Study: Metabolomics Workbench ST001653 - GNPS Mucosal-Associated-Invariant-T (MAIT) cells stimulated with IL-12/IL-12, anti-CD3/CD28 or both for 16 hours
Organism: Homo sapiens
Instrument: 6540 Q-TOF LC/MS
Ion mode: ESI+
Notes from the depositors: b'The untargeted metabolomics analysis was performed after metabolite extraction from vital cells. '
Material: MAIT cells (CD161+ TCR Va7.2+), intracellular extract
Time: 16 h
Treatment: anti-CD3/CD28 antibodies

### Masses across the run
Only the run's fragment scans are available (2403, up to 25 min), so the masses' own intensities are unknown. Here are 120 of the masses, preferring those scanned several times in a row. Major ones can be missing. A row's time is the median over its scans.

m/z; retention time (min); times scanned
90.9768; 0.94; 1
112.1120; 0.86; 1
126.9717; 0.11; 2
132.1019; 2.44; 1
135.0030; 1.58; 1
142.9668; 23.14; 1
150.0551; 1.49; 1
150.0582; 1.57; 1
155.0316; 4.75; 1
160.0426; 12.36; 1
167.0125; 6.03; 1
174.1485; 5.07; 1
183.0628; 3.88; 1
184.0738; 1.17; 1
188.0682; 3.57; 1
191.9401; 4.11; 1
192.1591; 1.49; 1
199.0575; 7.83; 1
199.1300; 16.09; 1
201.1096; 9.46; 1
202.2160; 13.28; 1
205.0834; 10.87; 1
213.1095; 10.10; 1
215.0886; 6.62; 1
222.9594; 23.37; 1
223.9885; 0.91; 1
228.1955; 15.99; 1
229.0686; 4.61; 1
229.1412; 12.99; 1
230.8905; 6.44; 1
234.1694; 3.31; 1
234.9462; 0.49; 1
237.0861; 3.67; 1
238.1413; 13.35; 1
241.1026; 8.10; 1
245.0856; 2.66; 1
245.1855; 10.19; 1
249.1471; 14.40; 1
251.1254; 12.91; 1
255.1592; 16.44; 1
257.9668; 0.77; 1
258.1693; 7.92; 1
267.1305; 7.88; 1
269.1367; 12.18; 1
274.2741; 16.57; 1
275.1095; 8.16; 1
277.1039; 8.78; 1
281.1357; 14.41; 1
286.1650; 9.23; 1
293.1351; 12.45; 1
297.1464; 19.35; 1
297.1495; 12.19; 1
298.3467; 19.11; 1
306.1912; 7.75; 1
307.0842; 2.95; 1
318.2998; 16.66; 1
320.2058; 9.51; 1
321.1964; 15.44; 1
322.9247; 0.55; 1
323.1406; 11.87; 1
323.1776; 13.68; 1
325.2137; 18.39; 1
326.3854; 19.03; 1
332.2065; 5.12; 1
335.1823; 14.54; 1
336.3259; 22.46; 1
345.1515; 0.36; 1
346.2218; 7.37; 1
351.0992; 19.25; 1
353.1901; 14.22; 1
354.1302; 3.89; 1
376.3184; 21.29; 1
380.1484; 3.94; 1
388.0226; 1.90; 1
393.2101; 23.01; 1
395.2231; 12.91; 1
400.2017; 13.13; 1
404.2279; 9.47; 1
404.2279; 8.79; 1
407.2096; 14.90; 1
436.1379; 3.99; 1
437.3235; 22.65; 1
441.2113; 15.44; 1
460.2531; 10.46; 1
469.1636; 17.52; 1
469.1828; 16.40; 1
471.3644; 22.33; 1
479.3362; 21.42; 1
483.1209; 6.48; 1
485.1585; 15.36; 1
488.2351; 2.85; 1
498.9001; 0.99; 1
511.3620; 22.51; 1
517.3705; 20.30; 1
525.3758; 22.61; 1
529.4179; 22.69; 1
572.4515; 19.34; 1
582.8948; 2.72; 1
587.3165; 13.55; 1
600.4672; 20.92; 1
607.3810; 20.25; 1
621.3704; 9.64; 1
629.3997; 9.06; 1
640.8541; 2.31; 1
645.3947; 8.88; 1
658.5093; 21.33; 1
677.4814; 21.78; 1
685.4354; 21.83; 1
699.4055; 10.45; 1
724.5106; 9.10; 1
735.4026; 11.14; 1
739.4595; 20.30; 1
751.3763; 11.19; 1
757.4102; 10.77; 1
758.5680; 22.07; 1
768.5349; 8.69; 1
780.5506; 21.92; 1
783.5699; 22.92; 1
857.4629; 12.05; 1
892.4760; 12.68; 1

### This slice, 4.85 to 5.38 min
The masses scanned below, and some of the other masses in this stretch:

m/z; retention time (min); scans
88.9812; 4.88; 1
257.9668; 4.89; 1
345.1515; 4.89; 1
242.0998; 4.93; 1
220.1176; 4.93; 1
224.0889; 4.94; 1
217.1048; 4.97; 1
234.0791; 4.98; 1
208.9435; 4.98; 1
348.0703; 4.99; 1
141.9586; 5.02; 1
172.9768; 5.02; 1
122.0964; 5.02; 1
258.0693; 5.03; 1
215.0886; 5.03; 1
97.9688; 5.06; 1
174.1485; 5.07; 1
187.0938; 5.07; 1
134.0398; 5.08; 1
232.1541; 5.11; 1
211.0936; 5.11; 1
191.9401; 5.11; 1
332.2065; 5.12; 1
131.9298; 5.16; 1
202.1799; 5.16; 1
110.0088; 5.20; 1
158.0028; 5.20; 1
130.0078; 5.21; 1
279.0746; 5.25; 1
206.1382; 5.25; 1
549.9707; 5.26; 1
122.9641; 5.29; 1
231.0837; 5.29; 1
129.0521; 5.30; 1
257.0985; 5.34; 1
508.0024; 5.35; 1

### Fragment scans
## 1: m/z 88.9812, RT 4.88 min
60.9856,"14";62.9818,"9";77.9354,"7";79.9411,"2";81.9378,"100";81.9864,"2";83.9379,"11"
Likely inorganic or metal-containing ion. Estimated probability 0.80.

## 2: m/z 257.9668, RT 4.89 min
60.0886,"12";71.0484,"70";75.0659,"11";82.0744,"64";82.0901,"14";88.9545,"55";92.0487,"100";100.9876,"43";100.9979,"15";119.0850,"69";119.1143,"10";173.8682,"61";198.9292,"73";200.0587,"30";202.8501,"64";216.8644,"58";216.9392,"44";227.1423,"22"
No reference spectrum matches. No formula scored well.

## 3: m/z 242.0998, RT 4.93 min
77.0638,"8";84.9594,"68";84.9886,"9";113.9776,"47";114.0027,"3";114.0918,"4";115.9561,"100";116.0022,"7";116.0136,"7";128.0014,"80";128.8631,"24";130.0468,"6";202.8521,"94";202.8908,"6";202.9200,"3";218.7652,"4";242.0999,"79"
Composition C9H17NNaO5+; not identified further. Another ion of the same compound would help confirm this. Some main peaks are unassigned, so the spectrum may be mixed.

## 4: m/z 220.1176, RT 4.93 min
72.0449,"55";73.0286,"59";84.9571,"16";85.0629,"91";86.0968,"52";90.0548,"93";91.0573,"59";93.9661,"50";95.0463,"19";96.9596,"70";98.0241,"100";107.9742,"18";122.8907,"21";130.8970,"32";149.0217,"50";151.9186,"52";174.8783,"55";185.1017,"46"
Tentatively pantothenic acid, CC(C)(CO)C(O)C(=O)NCCC(=O)O (C9H17NO5, [M+H]+). Some main peaks are unassigned, so the spectrum may be mixed.

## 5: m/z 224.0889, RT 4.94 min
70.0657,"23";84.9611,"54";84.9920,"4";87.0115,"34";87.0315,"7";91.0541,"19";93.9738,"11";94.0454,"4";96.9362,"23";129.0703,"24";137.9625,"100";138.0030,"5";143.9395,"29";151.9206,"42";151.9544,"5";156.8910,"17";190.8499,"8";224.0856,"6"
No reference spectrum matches. No formula scored well. Small ions: 70.0657 C4H8N+.

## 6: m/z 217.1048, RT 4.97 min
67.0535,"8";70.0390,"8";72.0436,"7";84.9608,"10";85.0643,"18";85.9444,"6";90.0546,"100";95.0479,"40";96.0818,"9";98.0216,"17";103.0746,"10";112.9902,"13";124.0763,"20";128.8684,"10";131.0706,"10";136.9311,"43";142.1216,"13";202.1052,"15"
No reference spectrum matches. No formula scored well. Small ions: 124.0763 C7H10NO+, 72.0436 C3H6NO+, 67.0535 C5H7+.

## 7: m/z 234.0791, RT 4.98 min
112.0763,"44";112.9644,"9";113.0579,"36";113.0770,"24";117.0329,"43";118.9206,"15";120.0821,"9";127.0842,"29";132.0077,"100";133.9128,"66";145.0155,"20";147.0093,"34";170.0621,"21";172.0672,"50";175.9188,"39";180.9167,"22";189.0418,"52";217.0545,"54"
Tentative composition C9H16NO4S+. A better scan would help confirm this. Some main peaks are unassigned, so the spectrum may be mixed.

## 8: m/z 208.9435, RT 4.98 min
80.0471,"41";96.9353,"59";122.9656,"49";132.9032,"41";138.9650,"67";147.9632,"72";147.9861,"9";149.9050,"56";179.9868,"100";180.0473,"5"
Likely inorganic or metal-containing ion. Estimated probability 0.65.

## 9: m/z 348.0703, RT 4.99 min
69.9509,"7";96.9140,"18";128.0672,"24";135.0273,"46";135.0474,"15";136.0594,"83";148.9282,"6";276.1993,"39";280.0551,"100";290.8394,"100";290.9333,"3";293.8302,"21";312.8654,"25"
Tentative composition C10H15N5O7P+. A better scan would help confirm this.

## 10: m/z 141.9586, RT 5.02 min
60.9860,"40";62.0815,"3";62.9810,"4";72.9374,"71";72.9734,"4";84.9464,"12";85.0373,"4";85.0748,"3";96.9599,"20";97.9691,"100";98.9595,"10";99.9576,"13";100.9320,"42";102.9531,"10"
Likely inorganic or metal-containing ion. Estimated probability 0.80.

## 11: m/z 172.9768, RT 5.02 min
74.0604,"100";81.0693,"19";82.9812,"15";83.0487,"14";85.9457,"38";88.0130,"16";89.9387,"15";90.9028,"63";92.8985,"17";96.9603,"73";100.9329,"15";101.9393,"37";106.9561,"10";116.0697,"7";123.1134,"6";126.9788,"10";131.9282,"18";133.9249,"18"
Likely inorganic or metal-containing ion. Estimated probability 0.65.

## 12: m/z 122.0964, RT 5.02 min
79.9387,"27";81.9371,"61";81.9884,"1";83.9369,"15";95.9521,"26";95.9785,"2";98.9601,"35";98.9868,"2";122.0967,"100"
Tentative composition C8H12N+. Some main peaks are unassigned, so the spectrum may be mixed.

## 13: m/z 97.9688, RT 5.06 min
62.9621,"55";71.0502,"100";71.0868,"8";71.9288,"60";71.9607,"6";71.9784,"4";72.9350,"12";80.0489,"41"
Likely inorganic or metal-containing ion. A better scan would help confirm this. Estimated probability 0.78.

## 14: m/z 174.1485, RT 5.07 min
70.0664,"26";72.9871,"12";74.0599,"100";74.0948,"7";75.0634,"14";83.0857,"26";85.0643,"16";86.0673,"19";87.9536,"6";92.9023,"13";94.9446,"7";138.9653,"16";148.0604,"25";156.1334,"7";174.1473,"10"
Tentatively CC1(C)CC(O)CC(C)(C)N1O (C9H19NO2, [M+H]+). Estimated probability 0.57.
Candidates for C9H19NO2 [M+H]+, with the chance of each:
  CC1(C)CC(O)CC(C)(C)N1O: 0.57
  3,3,7,7-tetramethyloxazepan-5-ol, CC1(C)CC(O)CC(C)(C)ON1: 0.07
  2-(hydroxymethyl)-2,6,6-trimethylpiperidin-4-ol, CC1(C)CC(O)CC(C)(CO)N1 (in silico): 0.05
  not listed: 0.31
Peak assignments:
  m/z 74.0599 C3H8NO+ loss of C6H12O
  m/z 83.0857 C6H11+ loss of C3H9NO2
  m/z 85.0643 C5H9O+ loss of C4H11NO
  m/z 174.1473 C9H20NO2+ precursor

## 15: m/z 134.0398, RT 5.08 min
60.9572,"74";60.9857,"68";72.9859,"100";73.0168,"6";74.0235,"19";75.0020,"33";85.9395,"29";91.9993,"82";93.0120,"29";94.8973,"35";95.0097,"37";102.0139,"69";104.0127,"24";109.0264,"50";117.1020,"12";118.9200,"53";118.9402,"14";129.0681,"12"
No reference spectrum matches. No formula scored well. Losses from the precursor: CH4O to 102.0139.

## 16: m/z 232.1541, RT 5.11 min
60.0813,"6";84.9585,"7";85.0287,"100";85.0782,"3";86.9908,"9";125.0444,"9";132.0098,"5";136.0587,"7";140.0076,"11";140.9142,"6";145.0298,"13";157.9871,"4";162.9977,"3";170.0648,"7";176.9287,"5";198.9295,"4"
Composition C11H22NO4+; not identified further. Estimated probability 0.98.
Peak assignments:
  m/z 60.0813 C3H10N+ loss of C8H12O4
  m/z 85.0287 C4H5O2+ loss of C7H17NO2

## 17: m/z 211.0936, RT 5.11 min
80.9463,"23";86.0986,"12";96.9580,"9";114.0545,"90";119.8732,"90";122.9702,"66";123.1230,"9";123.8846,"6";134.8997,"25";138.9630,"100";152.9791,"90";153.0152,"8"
Tentative composition C9H16NaO4+. Another ion of the same compound would help confirm this. Some main peaks are unassigned, so the spectrum may be mixed.

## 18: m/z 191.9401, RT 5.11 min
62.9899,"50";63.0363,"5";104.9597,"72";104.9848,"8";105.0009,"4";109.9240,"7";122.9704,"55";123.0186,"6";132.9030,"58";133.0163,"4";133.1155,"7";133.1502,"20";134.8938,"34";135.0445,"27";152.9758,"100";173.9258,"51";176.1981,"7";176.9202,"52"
Likely inorganic or metal-containing ion. Estimated probability 0.65.

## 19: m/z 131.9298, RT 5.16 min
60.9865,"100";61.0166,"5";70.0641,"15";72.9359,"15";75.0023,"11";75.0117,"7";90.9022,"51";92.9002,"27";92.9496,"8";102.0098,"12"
Likely inorganic or metal-containing ion. Estimated probability 0.80.

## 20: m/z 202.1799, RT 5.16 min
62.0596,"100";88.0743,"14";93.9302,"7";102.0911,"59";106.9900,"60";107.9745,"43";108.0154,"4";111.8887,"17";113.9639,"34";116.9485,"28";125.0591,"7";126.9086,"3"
Tentatively 4-Hydroxy-1-(2-hydroxyethyl)-2,2,6,6-tetramethylpiperidine, CC1(C)CC(O)CC(C)(C)N1CCO (C11H23NO2, [M+H]+). Some main peaks are unassigned, so the spectrum may be mixed.

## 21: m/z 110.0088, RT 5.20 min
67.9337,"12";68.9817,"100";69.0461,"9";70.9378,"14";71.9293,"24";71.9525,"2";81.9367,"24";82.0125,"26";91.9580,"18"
Likely inorganic or metal-containing ion. A better scan would help confirm this. Estimated probability 0.78.

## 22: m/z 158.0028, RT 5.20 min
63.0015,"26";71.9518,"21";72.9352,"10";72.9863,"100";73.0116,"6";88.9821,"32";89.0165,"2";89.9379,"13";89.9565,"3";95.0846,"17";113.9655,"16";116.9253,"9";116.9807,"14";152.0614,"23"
Likely inorganic or metal-containing ion. Estimated probability 0.65.

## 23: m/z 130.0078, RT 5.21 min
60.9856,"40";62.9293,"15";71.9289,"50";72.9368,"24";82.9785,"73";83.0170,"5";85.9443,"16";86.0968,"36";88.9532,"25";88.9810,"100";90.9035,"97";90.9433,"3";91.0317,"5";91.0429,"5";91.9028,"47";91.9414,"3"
Likely inorganic or metal-containing ion. Estimated probability 0.65.

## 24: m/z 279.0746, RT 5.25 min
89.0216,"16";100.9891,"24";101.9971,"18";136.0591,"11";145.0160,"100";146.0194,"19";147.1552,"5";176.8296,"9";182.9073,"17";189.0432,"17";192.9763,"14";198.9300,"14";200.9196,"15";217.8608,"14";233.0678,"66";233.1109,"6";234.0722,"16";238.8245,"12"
Likely metal adduct ion. A better scan would help confirm this. Estimated probability 0.80.

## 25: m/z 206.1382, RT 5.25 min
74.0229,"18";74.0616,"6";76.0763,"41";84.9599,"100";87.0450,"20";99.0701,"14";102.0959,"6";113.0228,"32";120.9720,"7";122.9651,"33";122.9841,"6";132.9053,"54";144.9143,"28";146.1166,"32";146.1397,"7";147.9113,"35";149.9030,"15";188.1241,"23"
Tentative composition C9H20NO4+. Some main peaks are unassigned, so the spectrum may be mixed.

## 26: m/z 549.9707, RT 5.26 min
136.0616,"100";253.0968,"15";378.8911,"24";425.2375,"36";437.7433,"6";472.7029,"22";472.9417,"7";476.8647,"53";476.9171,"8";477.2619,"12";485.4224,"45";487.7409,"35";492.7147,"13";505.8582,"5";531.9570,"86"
Likely inorganic or metal-containing ion. Estimated probability 0.65.

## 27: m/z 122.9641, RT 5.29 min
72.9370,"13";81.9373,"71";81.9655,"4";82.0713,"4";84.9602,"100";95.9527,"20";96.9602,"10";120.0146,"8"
Likely inorganic or metal-containing ion. Estimated probability 0.80.

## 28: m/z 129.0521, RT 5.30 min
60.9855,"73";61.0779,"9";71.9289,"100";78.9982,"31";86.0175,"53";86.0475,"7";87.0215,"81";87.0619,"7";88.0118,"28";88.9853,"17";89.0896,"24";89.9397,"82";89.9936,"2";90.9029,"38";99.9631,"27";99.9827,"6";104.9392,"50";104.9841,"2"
Likely inorganic or metal-containing ion. A better scan would help confirm this. Estimated probability 0.76.

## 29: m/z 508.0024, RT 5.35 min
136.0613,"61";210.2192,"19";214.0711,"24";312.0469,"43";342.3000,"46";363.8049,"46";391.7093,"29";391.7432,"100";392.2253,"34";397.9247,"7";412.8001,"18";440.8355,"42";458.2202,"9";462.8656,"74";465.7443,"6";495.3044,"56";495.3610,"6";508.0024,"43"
Tentative composition C10H17N5O13P3+. Some main peaks are unassigned, so the spectrum may be mixed.

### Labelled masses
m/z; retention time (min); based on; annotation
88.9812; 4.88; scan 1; probably an inorganic or metal-containing ion
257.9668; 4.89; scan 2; unknown
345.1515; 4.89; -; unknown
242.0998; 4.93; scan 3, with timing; probably [M+Na]+ of the molecule that gives 220.1176 (tentatively pantothenic acid)
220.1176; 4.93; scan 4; tentatively pantothenic acid, C9H17NO5 [M+H]+ (the spectrum may be mixed)
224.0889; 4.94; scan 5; unknown
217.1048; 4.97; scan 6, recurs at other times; unknown (perhaps background, or a peak's tail)
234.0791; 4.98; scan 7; tentatively C9H16NO4S+ (the spectrum may be mixed)
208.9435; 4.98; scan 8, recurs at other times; probably an inorganic or metal-containing ion (perhaps background, or a peak's tail)
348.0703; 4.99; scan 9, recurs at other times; tentatively C10H15N5O7P+ (perhaps background, or a peak's tail)
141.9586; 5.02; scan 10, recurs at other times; probably an inorganic or metal-containing ion (perhaps background, or a peak's tail)
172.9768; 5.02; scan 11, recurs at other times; probably an inorganic or metal-containing ion (perhaps background, or a peak's tail)
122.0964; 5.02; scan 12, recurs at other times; tentatively C8H12N+ (the spectrum may be mixed) (perhaps background, or a peak's tail)
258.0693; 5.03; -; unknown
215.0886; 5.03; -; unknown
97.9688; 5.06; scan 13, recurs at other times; probably an inorganic or metal-containing ion (perhaps background, or a peak's tail)
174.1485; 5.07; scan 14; tentatively CC1(C)CC(O)CC(C)(C)N1O, C9H19NO2 [M+H]+
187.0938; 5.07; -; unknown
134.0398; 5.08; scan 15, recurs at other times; unknown (perhaps background, or a peak's tail)
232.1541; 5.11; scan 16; C11H22NO4+
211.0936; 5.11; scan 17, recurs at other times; tentatively C9H16NaO4+ (the spectrum may be mixed) (perhaps background, or a peak's tail)
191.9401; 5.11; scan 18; probably an inorganic or metal-containing ion
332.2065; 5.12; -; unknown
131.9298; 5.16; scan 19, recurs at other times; probably an inorganic or metal-containing ion (perhaps background, or a peak's tail)
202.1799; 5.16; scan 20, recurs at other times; tentatively 4-Hydroxy-1-(2-hydroxyethyl)-2,2,6,6-tetramethylpiperidine, C11H23NO2 [M+H]+ (the spectrum may be mixed), usually a lab contaminant (perhaps background, or a peak's tail)
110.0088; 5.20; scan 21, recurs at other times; probably an inorganic or metal-containing ion (perhaps background, or a peak's tail)
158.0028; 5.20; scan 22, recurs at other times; probably an inorganic or metal-containing ion (perhaps background, or a peak's tail)
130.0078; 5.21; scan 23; probably an inorganic or metal-containing ion
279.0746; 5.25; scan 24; probably a metal adduct ion
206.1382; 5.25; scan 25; tentatively C9H20NO4+ (the spectrum may be mixed)
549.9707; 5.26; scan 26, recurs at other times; probably an inorganic or metal-containing ion (perhaps background, or a peak's tail)
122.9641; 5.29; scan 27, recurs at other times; probably an inorganic or metal-containing ion (perhaps background, or a peak's tail)
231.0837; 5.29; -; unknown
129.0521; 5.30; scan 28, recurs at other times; probably an inorganic or metal-containing ion (perhaps background, or a peak's tail)
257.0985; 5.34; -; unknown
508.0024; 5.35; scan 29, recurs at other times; tentatively C10H17N5O13P3+ (the spectrum may be mixed) (perhaps background, or a peak's tail)

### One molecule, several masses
- At 4.93 min, 2 masses probably come from one molecule, tentatively pantothenic acid (C9H17NO5): 220.1176 [M+H]+ and 242.0998 [M+Na]+.